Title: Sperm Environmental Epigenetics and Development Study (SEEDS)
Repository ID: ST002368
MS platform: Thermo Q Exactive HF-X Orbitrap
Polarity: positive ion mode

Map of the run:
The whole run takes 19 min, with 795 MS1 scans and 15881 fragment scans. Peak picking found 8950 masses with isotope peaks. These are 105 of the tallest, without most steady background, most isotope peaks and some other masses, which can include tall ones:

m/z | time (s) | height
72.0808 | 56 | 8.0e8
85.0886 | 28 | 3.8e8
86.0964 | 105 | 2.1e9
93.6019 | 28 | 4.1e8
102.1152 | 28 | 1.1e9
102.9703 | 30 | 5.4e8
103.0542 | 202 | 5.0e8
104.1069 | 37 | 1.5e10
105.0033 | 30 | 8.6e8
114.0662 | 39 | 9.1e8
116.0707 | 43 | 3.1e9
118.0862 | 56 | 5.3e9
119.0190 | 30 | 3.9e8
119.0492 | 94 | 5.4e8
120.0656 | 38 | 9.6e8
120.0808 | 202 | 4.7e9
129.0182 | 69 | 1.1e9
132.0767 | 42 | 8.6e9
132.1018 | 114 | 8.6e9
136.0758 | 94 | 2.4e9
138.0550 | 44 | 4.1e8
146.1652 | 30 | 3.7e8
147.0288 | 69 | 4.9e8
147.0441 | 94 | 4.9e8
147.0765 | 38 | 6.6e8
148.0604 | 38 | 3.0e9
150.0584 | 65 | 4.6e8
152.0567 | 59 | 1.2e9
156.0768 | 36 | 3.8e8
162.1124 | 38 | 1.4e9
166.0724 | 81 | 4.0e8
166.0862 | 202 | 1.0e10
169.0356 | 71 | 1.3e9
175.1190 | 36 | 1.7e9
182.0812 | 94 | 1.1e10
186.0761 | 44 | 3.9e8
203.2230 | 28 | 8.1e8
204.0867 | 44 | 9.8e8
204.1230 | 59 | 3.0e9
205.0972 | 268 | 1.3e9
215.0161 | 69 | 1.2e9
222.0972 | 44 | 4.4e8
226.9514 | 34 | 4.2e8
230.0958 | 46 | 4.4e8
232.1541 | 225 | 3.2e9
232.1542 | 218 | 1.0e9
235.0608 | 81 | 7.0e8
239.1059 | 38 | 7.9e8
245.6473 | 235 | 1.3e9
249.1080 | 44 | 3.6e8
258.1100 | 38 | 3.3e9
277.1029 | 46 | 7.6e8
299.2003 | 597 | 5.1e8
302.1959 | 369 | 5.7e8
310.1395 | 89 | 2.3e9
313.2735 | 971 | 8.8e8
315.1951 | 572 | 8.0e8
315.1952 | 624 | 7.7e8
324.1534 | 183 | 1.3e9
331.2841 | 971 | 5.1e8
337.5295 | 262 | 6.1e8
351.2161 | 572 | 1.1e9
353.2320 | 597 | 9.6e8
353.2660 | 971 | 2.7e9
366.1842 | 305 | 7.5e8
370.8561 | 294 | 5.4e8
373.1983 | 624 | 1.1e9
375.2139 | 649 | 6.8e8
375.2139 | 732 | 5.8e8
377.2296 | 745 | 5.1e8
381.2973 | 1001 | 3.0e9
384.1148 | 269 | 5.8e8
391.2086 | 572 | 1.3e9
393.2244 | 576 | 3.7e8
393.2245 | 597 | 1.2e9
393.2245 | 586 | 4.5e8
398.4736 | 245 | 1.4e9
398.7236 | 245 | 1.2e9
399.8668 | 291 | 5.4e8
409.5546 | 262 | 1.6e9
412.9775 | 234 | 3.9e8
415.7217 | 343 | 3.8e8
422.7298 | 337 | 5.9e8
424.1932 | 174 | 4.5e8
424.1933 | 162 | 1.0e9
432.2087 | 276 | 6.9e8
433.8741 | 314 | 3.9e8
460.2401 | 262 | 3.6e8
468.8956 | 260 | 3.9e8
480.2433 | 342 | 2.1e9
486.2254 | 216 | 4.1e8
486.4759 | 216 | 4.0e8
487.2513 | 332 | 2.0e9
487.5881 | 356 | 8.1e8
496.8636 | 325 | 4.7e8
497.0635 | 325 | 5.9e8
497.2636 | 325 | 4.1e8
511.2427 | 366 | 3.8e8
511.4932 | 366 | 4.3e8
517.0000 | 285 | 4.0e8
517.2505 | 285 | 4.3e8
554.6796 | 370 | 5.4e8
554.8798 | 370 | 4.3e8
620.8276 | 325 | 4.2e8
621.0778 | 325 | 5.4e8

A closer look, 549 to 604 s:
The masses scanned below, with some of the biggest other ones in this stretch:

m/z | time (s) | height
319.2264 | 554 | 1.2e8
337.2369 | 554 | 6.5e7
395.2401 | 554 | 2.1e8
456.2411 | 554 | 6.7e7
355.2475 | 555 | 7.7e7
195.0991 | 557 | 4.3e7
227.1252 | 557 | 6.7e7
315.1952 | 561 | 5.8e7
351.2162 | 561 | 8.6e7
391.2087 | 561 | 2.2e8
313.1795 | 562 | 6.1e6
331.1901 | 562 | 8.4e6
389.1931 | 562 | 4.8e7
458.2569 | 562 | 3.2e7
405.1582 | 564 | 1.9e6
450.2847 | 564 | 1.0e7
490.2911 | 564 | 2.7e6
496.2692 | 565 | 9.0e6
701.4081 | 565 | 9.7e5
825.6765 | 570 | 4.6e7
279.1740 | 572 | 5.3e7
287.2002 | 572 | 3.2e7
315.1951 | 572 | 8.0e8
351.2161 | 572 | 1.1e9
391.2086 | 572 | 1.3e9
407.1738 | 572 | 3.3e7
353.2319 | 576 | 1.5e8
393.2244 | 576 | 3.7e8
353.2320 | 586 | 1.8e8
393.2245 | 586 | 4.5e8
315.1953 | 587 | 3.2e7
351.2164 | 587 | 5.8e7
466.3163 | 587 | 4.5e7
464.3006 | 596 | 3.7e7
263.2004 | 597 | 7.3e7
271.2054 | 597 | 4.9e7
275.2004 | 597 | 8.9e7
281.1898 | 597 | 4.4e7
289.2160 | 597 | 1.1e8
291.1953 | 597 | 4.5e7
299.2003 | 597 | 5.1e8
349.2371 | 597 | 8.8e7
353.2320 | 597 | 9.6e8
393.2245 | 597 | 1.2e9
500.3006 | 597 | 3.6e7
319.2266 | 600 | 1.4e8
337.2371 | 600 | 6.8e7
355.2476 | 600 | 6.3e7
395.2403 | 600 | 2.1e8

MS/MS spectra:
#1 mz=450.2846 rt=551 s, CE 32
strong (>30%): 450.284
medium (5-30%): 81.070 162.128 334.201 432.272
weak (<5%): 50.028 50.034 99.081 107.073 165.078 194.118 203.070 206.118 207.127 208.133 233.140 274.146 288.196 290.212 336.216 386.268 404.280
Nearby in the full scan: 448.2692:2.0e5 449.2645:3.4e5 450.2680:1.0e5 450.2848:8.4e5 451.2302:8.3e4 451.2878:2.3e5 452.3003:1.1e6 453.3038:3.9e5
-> Tentative composition C25H40NO6+. (p = 0.83).
Peaks:
- 450.284: precursor
- 404.280: C24H38NO4+ loss of CH2O2
- 386.268: C24H36NO3+ loss of CH2O2 + H2O
- 336.216: C19H30NO4+
- 334.201: C19H28NO4+
- 290.212: C18H28NO2+
- 288.196: C18H26NO2+
- 208.133: C12H18NO2+
- 206.118: C12H16NO2+
- 203.070: C12H11O3+
- 194.118: C11H16NO2+
- 162.128: C11H16N+
- 107.073: C7H9N+•
- 99.081: C6H11O+
- 81.070: C6H9+

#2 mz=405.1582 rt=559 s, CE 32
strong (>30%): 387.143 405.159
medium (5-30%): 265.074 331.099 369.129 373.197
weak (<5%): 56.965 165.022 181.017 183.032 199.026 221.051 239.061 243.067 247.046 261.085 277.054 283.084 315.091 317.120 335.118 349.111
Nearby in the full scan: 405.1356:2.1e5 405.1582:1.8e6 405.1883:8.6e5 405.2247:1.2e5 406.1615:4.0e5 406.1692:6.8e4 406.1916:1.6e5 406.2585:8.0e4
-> Probably not a sample metabolite as such: iron adduct ion, FeC14H36NO6Cl+. A better scan would help confirm this. (p = 0.80)

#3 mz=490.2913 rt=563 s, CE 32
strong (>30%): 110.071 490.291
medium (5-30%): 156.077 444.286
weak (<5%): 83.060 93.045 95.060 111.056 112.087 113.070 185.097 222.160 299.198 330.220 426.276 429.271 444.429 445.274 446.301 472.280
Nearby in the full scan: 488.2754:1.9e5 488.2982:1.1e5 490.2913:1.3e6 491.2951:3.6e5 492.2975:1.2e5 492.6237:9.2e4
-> Likely formula C26H39N3O6 ([M+H]+, ion C26H40N3O6+). (p = 0.86). Class: Carboxylic acids and derivatives.
Peaks:
- 490.291: precursor
- 472.280: C26H38N3O5+ loss of H2O
- 446.301: C25H40N3O4+ loss of CO2
- 444.286: C25H38N3O4+ loss of CH2O2
- 426.276: C25H36N3O3+ loss of CH2O2 + H2O
- 156.077: C6H10N3O2+
- 112.087: C5H10N3+
- 110.071: C5H8N3+
- 95.060: C5H7N2+
- 83.060: C4H7N2+
Chance of each structure for C26H39N3O6 [M+H]+:
- O=C(CCCCCCC1C(=O)C=CC1C=CC(O)CCCCCO)NC(Cc1cnc[nH]1)C(=O)O (in silico) 0.09
- CCCCCC(O)C=CC1C(O)CC(=O)C1CC=CCCCC(=O)NC(Cc1cnc[nH]1)C(=O)O (in silico) 0.04
- none of these 0.87

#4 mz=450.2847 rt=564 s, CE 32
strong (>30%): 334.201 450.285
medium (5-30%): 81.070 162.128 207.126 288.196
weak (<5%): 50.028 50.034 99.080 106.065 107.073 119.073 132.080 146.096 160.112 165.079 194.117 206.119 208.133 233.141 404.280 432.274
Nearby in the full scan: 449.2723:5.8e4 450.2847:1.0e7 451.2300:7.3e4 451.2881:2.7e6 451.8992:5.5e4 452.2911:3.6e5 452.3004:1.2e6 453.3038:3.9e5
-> Tentative composition C25H40NO6+. (p = 0.83).
Peaks:
- 450.285: precursor
- 432.274: C25H38NO5+ loss of H2O
- 334.201: C19H28NO4+
- 288.196: C18H26NO2+
- 208.133: C12H18NO2+
- 207.126: C12H17NO2+•
- 162.128: C11H16N+
- 132.080: C9H10N+
- 99.080: C6H11O+
- 81.070: C6H9+

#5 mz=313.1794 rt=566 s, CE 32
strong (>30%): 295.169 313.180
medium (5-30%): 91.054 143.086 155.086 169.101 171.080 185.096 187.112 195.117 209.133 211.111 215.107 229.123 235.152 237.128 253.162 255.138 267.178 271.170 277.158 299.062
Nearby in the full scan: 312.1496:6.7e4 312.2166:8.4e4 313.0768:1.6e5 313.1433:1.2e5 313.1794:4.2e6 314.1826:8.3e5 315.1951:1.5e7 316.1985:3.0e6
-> The ion is C20H25O3+. (p = 0.99).
Peaks:
- 313.180: precursor
- 295.169: C20H23O2+ loss of H2O
- 277.158: C20H21O+ loss of 2 H2O
- 271.170: C18H23O2+ loss of C2H2O
- 255.138: C17H19O2+ loss of C3H6O
- 237.128: C17H17O+ loss of C3H8O2
- 229.123: C15H17O2+ loss of C5H8O
- 215.107: C14H15O2+ loss of C6H10O
- 211.111: C15H15O+
- 209.133: C16H17+
- 195.117: C15H15+
- 187.112: C13H15O+
- 185.096: C13H13O+
- 171.080: C12H11O+
- 169.101: C13H13+
- 155.086: C12H11+
- 143.086: C11H11+
- 91.054: C7H7+

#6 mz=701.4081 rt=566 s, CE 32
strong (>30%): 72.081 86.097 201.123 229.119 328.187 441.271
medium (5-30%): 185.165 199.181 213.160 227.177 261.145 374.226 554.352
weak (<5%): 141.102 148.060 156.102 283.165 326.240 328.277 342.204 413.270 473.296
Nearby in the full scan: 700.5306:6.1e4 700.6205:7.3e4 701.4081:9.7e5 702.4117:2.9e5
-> Likely formula C32H56N6O11 ([M+H]+, ion C32H57N6O11+). (p = 0.99). Class: Carboxylic acids and derivatives.
Peaks:
- 374.226: C12H32N5O8+
- 328.187: C15H26N3O5+
- 283.165: C14H23N2O4+
- 261.145: C11H21N2O5+
- 229.119: C10H17N2O4+
- 227.177: C12H23N2O2+
- 213.160: C11H21N2O2+
- 201.123: C9H17N2O3+
- 199.181: C11H23N2O+
- 185.165: C10H21N2O+
- 156.102: C8H14NO2+
- 86.097: C5H12N+
- 72.081: C4H10N+

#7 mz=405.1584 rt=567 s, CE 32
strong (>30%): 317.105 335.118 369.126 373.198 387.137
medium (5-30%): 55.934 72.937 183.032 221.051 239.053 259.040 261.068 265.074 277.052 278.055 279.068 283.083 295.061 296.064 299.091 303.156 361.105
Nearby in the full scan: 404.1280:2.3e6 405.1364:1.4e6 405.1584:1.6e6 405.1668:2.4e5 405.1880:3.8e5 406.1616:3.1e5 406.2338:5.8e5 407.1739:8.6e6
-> Probably not a sample metabolite as such: iron adduct ion, FeC14H36NO6Cl+. (p = 0.81) The spectrum may be mixed.

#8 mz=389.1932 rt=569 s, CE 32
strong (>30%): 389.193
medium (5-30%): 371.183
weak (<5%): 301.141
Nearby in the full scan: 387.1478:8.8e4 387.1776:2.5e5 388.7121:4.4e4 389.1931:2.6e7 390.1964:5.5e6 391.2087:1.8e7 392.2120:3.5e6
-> Likely formula C20H30O6 ([M+Na]+, ion C20H30NaO6+). (p = 0.85).
Peaks:
- 389.193: precursor
- 371.183: C20H28NaO5+ loss of H2O
- 301.141: C16H22NaO4+ loss of C4H8O2

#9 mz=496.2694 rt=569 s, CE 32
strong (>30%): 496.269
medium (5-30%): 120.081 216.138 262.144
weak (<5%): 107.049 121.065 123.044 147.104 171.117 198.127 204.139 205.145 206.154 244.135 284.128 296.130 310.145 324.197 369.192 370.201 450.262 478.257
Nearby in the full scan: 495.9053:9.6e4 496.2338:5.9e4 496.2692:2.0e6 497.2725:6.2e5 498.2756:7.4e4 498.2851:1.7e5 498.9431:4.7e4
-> Tentative composition C29H38NO6+. (p = 0.81).
Peaks:
- 496.269: precursor
- 370.201: C22H28NO4+
- 310.145: C19H20NO3+
- 284.128: C17H18NO3+
- 262.144: C15H20NO3+
- 216.138: C14H18NO+
- 206.154: C13H20NO+
- 205.145: C13H19NO+•
- 204.139: C13H18NO+
- 171.117: C13H15+
- 147.104: C10H13N+•
- 123.044: C7H7O2+
- 121.065: C8H9O+
- 120.081: C8H10N+
- 107.049: C7H7O+

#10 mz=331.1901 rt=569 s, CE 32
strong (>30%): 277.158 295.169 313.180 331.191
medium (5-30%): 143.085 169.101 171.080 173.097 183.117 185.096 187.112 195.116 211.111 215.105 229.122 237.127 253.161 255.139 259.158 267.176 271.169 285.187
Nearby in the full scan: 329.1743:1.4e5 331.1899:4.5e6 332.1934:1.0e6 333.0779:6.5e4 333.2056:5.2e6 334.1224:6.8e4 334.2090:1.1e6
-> The ion is C20H27O4+. (p = 1.00).
Peaks:
- 331.191: precursor
- 313.180: C20H25O3+ loss of H2O
- 295.169: C20H23O2+ loss of 2 H2O
- 277.158: C20H21O+ loss of 3 H2O
- 271.169: C18H23O2+ loss of C2H4O2
- 255.139: C17H19O2+ loss of C3H8O2
- 237.127: C17H17O+
- 229.122: C15H17O2+
- 211.111: C15H15O+
- 187.112: C13H15O+
- 185.096: C13H13O+
- 183.117: C14H15+
- 173.097: C12H13O+
- 171.080: C12H11O+
- 169.101: C13H13+
- 143.085: C11H11+

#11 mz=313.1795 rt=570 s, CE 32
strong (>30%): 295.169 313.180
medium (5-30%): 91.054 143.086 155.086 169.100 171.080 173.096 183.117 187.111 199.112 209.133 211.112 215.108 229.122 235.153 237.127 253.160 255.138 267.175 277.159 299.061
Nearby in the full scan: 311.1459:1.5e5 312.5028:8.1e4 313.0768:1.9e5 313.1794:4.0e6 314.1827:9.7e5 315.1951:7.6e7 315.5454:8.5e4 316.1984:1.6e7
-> Comes out with scan 10, whose fragments include this mass, so it may be a piece formed before the scan. Without that clue: The ion is C20H25O3+. (p = 0.99).
Peaks:
- 313.180: precursor
- 295.169: C20H23O2+ loss of H2O
- 277.159: C20H21O+ loss of 2 H2O
- 267.175: C19H23O+ loss of CH2O2
- 255.138: C17H19O2+ loss of C3H6O
- 237.127: C17H17O+ loss of C3H8O2
- 229.122: C15H17O2+ loss of C5H8O
- 215.108: C14H15O2+ loss of C6H10O
- 211.112: C15H15O+
- 209.133: C16H17+
- 199.112: C14H15O+
- 187.111: C13H15O+
- 183.117: C14H15+
- 173.096: C12H13O+
- 171.080: C12H11O+
- 155.086: C12H11+
- 143.086: C11H11+
- 91.054: C7H7+

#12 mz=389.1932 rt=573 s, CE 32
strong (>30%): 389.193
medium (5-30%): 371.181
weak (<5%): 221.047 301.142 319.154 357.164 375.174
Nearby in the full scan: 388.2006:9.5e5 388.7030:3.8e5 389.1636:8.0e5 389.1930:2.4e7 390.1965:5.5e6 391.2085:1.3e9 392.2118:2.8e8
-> Tentative composition C20H30NaO6+. A better scan would help confirm this.

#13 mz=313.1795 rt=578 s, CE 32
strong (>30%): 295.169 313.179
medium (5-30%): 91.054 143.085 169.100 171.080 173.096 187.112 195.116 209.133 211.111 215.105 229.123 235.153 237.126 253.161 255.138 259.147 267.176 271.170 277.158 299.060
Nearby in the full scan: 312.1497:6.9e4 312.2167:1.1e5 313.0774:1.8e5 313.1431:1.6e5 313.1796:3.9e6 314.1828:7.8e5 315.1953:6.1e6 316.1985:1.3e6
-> Appears at about the same time as scan 10, which has this ion among its fragments, so it may be a piece broken off in the ion source. Going by this scan only: Mass differences fit H2O to 295.169, 2 H2O to 277.158, C2H2O to 271.170, 3 H2O to 259.147. Fragments with one fitting formula: 143.085 C11H11+, 91.054 C7H7+. Possible markers: 91.054 (benzyl or tropylium).

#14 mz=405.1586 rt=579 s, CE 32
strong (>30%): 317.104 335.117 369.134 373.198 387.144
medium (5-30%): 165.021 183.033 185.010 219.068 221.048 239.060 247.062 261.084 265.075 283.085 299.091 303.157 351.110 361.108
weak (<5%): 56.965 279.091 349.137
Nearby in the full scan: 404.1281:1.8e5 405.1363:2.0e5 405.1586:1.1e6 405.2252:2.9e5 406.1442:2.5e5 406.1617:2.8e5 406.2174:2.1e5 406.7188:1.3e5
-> Probably not a sample metabolite as such: iron adduct ion, FeC14H36NO6Cl+. A better scan would help confirm this. (p = 0.80)

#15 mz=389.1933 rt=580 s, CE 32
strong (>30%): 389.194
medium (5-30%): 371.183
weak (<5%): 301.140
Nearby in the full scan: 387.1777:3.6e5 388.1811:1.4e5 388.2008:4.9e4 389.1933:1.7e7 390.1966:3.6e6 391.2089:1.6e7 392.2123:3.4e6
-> Likely formula C20H30O6 ([M+Na]+, ion C20H30NaO6+). (p = 0.85).
Peaks:
- 389.194: precursor
- 371.183: C20H28NaO5+ loss of H2O
- 301.140: C16H22NaO4+ loss of C4H8O2

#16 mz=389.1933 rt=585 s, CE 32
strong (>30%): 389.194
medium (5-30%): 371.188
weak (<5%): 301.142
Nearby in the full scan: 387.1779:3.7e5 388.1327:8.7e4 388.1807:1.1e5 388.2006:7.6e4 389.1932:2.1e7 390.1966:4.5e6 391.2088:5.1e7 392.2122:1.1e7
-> The ion is C20H30NaO6+. A better scan would help confirm this.

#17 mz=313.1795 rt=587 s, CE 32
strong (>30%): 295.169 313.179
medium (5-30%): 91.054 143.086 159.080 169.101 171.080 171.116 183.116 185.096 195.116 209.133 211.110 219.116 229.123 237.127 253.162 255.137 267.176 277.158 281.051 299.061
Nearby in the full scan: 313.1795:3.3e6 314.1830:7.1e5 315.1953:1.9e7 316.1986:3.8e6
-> This mass peaks at the same time as that of scan 10, which has this ion among its fragments, so it may be a piece formed before the scan. Going by this scan only: Mass differences fit H2O to 295.169, 2 H2O to 277.158. Fragments with one fitting formula: 171.116 C13H15+, 143.086 C11H11+, 91.054 C7H7+. Possible markers: 91.054 (benzyl or tropylium).

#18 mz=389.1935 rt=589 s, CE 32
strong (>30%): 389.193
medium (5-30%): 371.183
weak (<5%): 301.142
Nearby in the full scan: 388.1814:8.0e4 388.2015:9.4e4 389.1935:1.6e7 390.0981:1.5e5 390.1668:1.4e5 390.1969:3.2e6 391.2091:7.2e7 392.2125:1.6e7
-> Likely formula C20H30O6 ([M+Na]+, ion C20H30NaO6+). (p = 0.85).
Peaks:
- 389.193: precursor
- 371.183: C20H28NaO5+ loss of H2O

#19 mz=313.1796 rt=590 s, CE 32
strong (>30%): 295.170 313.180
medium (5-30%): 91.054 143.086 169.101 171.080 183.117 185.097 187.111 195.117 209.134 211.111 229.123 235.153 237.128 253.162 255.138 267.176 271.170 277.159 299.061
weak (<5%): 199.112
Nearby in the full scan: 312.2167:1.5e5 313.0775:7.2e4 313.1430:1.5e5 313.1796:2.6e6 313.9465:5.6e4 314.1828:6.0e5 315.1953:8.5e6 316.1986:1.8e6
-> This mass peaks at the same time as that of scan 10, whose fragments include this mass, so it may be a piece broken off in the ion source. From this scan alone: Mass differences fit H2O to 295.170, 2 H2O to 277.159. Fragments with one fitting formula: 169.101 C13H13+, 143.086 C11H11+, 91.054 C7H7+. Possible markers: 91.054 (benzyl or tropylium).

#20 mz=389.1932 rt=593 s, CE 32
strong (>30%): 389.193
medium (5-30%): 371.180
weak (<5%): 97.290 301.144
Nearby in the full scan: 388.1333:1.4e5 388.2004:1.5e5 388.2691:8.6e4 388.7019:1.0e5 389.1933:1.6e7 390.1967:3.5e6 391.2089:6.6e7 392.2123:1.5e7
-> The ion is C20H30NaO6+. A better scan would help confirm this.

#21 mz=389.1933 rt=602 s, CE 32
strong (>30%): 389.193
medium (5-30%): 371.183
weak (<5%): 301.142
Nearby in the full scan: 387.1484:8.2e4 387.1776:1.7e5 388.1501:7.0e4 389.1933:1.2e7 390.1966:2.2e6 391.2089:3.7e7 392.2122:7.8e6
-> Likely formula C20H30O6 ([M+Na]+, ion C20H30NaO6+). (p = 0.85).
Peaks:
- 389.193: precursor
- 371.183: C20H28NaO5+ loss of H2O

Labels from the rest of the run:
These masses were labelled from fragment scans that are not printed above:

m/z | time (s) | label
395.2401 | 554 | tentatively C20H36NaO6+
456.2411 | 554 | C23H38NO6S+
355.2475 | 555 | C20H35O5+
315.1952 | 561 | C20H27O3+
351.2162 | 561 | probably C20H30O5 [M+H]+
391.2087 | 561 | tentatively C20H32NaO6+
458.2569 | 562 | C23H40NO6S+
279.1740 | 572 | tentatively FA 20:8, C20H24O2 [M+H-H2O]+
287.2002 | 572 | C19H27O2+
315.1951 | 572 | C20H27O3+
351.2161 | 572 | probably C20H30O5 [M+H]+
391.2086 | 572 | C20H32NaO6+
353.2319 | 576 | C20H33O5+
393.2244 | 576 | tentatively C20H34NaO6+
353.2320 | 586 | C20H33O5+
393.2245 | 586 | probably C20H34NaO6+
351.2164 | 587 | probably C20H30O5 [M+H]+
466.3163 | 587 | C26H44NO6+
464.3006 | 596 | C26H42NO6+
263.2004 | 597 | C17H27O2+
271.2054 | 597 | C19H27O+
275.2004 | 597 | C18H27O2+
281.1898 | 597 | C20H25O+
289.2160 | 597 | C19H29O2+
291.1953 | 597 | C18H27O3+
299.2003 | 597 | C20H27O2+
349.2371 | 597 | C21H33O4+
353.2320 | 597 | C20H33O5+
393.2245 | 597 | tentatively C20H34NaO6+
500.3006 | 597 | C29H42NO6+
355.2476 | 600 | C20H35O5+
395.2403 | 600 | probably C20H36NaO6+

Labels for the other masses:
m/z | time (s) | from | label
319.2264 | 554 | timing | probably [M+H-2H2O]+ of the molecule that gives 355.2475 (C20H34O5)
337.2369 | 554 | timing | probably [M+H-H2O]+ of the molecule that gives 355.2475 (C20H34O5)
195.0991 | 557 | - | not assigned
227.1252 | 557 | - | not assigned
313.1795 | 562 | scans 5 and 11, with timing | C20H25O3+, probably an in-source fragment of the molecule that gives 331.1901 (C20H27O4+)
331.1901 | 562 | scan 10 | C20H27O4+
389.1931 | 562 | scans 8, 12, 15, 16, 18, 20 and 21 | probably C20H30O6 [M+Na]+
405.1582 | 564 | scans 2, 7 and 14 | probably an iron adduct ion
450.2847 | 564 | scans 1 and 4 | tentatively C25H40NO6+
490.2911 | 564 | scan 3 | probably C26H39N3O6 [M+H]+
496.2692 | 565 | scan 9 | tentatively C29H38NO6+
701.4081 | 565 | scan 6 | probably C32H56N6O11 [M+H]+
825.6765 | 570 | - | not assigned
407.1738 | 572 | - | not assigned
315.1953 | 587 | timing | probably [M+H-2H2O]+ of the molecule that gives 351.2164 (C20H30O5)
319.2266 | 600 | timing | probably [M+H-2H2O]+ of the molecule that gives 355.2476 (C20H34O5)
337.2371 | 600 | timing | probably [M+H-H2O]+ of the molecule that gives 355.2476 (C20H34O5)

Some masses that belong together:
- At 555 s, 3 masses probably come from one molecule, C20H34O5: 355.2475 [M+H]+, 337.2369 [M+H-H2O]+ and 319.2264 [M+H-2H2O]+.
- At 587 s, 2 masses probably come from one molecule, C20H30O5: 351.2164 [M+H]+ and 315.1953 [M+H-2H2O]+.
- At 600 s, 3 masses probably come from one molecule, C20H34O5: 355.2476 [M+H]+, 337.2371 [M+H-H2O]+ and 319.2266 [M+H-2H2O]+.